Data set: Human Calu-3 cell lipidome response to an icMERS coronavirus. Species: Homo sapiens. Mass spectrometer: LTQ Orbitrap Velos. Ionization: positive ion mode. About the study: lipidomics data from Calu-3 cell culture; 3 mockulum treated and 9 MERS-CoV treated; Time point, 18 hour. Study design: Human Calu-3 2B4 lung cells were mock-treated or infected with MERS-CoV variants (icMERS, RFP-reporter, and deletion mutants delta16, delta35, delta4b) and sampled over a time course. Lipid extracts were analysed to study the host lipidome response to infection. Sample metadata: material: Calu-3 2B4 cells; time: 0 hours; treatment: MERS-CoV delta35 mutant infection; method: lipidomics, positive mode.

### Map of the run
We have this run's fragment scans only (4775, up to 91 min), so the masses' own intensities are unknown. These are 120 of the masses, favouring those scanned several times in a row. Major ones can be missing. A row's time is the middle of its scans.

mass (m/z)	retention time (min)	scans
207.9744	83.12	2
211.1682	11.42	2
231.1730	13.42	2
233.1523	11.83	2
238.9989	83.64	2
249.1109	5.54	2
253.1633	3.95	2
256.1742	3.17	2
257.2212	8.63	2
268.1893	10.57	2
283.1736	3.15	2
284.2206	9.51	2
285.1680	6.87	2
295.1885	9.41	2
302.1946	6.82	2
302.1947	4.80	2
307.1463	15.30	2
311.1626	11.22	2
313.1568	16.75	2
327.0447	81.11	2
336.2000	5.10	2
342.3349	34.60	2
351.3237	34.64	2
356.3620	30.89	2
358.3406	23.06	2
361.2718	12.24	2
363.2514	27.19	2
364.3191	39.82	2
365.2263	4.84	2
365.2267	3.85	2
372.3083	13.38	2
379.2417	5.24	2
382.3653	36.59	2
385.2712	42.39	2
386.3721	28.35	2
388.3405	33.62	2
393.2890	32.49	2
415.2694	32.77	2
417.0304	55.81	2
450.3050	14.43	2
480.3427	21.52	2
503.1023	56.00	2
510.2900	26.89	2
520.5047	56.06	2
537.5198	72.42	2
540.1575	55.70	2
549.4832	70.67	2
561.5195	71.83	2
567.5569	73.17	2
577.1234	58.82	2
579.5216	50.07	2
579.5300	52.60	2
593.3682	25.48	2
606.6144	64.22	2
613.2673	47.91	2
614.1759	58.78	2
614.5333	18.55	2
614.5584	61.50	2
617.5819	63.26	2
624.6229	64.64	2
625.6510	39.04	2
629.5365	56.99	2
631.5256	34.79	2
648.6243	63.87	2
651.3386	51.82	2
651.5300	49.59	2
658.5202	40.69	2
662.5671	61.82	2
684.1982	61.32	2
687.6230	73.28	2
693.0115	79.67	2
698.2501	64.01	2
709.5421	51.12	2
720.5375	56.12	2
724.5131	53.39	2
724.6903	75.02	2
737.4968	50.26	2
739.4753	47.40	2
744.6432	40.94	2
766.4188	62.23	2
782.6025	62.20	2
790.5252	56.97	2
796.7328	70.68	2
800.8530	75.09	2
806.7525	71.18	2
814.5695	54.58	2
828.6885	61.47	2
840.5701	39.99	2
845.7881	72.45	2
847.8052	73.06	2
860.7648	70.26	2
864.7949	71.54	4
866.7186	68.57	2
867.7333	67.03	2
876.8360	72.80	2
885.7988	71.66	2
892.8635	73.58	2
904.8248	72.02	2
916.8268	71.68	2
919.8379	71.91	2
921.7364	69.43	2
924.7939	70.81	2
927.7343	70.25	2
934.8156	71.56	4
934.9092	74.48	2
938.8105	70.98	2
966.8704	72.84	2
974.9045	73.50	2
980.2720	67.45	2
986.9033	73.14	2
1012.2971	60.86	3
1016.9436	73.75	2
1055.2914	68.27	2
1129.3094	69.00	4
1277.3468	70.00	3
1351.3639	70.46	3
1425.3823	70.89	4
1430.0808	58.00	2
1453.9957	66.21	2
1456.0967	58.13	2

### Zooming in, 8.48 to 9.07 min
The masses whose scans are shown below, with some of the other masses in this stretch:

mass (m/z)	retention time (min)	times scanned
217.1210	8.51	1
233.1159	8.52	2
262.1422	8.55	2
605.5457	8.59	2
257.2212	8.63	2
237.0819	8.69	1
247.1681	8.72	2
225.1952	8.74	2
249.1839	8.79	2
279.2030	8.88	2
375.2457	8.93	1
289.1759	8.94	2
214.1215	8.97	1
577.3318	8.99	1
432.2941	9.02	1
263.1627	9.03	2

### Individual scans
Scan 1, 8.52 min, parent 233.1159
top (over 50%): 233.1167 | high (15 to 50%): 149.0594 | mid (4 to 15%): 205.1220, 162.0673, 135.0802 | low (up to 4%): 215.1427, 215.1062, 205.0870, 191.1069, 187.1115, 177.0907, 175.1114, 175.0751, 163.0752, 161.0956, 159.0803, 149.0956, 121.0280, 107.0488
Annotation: Ion formula C14H17O3+; adduct and structure open. Confidence 0.99.

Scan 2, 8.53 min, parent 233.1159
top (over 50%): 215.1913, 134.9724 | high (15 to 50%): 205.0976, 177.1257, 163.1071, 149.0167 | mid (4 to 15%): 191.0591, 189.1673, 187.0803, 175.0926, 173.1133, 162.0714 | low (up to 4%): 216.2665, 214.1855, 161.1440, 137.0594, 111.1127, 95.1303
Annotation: Ion formula C14H17O3+; adduct and structure open. This scan alone may not settle the call. Much of the strong signal is not assigned to this ion.

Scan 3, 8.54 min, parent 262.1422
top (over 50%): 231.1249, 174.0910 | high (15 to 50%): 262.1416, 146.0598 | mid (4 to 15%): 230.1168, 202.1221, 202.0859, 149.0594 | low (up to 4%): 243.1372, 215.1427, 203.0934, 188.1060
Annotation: Likely formula C15H19NO3 ([M+H]+, ion C15H20NO3+). Confidence 0.71.

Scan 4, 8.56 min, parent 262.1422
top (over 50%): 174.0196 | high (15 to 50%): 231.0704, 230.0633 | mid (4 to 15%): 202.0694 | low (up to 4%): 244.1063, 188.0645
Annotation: Ion formula C15H20NO3+; adduct and structure open. This scan alone may not settle the call. Much of the strong signal is not assigned to this ion.

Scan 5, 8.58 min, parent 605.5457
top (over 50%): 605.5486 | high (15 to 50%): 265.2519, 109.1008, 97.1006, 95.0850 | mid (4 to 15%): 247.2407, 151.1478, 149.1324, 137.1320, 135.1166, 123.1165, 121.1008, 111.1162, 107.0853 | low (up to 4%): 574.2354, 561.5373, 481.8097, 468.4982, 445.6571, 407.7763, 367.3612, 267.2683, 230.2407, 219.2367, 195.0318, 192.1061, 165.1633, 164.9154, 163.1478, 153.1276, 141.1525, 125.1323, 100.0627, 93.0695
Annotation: Likely formula C39H74O5 ([M+H-H2O]+, ion C39H73O4+). Confidence 0.93. Likely class: Glycerolipids.

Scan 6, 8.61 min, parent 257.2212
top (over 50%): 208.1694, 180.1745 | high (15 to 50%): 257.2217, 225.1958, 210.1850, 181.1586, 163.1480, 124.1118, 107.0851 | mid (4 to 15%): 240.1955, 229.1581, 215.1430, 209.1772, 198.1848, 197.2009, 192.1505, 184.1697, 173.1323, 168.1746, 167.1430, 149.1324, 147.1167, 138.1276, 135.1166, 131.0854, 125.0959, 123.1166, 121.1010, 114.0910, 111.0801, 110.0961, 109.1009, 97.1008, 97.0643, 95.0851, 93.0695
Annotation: Precursor ion composition C14H29N2O2+; no structure assigned.

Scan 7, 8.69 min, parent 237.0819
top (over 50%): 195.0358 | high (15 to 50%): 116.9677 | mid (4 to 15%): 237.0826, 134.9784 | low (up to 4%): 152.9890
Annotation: Reads as inorganic or metal-containing ion. Confidence 0.93.

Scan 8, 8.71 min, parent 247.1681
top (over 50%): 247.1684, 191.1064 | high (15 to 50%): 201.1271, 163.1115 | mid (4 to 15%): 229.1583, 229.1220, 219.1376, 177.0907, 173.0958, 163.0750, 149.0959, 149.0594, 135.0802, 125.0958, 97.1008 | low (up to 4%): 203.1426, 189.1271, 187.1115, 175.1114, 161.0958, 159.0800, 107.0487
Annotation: Ion formula C16H23O2+; adduct and structure open. Confidence 1.00.

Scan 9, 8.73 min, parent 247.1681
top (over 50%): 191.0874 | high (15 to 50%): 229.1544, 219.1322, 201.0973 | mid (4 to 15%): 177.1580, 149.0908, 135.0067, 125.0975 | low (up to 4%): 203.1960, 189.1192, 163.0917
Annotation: Ion formula C16H23O2+; adduct and structure open. This scan alone may not settle the call. Much of the strong signal is not assigned to this ion.

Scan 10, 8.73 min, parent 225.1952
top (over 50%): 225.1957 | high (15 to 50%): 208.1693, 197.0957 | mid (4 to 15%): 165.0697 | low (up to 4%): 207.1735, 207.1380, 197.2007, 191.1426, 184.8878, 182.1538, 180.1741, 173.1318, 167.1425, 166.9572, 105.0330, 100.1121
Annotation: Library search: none. No formula scored well. Neutral losses: NH3 to 208.1693, CO to 197.2007.

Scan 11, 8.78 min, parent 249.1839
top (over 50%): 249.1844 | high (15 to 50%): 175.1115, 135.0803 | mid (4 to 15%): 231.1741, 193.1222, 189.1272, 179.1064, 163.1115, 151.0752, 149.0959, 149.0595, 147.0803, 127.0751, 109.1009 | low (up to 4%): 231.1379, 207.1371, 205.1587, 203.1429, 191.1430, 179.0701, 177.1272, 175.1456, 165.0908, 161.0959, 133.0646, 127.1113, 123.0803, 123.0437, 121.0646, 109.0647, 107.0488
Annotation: Fragment formulas: 175.1115 C12H15O+, 135.0803 C9H11O+. Ion formula C16H25O2+; adduct and structure open. Confidence 1.00.

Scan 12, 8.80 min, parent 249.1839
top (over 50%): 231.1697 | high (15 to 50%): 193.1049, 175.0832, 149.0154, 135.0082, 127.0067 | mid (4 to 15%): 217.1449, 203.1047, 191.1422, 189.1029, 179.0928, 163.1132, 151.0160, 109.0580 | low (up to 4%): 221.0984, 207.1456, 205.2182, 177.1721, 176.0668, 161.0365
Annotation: Ion formula C16H25O2+; adduct and structure open. This scan alone may not settle the call. Much of the strong signal is not assigned to this ion.

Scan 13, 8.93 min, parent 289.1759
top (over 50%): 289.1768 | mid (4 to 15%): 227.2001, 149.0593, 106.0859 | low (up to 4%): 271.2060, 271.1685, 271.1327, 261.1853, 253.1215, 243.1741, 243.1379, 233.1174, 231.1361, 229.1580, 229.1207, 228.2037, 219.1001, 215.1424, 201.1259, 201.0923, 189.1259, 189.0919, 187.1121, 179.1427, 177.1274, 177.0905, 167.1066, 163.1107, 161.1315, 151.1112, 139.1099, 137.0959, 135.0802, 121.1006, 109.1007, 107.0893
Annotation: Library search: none. No formula scored well. By mass alone: 161.1315 C12H17+, 137.0959 C9H13O+, 135.0802 C9H11O+, 121.1006 C9H13+, 106.0859 C4H12NO2+.

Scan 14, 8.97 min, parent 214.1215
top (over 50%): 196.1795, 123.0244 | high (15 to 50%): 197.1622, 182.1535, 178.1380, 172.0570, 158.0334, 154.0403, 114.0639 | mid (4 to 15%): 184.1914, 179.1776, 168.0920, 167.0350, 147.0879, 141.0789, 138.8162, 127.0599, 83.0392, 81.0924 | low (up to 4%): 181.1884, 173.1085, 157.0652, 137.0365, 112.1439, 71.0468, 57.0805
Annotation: Ion formula C14H16NO+; adduct and structure open. This scan alone may not settle the call. Much of the strong signal is not assigned to this ion.

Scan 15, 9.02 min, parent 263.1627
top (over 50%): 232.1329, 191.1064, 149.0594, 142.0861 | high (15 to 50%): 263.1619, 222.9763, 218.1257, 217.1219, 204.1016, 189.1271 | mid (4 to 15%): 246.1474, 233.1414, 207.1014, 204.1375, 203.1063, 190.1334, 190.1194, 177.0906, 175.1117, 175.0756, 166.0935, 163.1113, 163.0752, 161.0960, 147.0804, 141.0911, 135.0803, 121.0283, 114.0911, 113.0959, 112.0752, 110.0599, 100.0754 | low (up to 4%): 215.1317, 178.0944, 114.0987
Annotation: Tentative composition C16H23O3+.

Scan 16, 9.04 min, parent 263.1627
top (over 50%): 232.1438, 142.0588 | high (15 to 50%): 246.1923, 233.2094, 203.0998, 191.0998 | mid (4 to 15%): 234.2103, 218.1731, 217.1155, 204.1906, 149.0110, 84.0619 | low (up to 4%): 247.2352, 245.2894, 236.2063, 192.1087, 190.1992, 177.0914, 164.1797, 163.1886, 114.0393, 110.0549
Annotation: Tentative composition C16H23O3+. This scan alone may not settle the call. Much of the strong signal is not assigned to this ion.

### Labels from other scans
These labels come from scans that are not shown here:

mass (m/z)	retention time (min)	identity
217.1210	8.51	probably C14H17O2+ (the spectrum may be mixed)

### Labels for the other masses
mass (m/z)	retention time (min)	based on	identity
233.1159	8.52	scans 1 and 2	C14H17O3+
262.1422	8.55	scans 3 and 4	probably C15H19NO3 [M+H]+
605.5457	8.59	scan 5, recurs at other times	probably C39H74O5 [M+H-H2O]+ (perhaps background, or a peak's tail)
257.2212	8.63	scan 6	C14H29N2O2+
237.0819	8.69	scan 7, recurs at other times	probably an inorganic or metal-containing ion (perhaps background, or a peak's tail)
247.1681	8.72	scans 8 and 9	C16H23O2+
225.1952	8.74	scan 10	unlabelled
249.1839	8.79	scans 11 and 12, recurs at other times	C16H25O2+ (perhaps background, or a peak's tail)
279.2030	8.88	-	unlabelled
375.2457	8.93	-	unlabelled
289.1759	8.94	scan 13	unlabelled
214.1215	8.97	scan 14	probably C14H16NO+ (the spectrum may be mixed)
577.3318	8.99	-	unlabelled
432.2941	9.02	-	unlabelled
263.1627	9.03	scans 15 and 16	tentatively C16H23O3+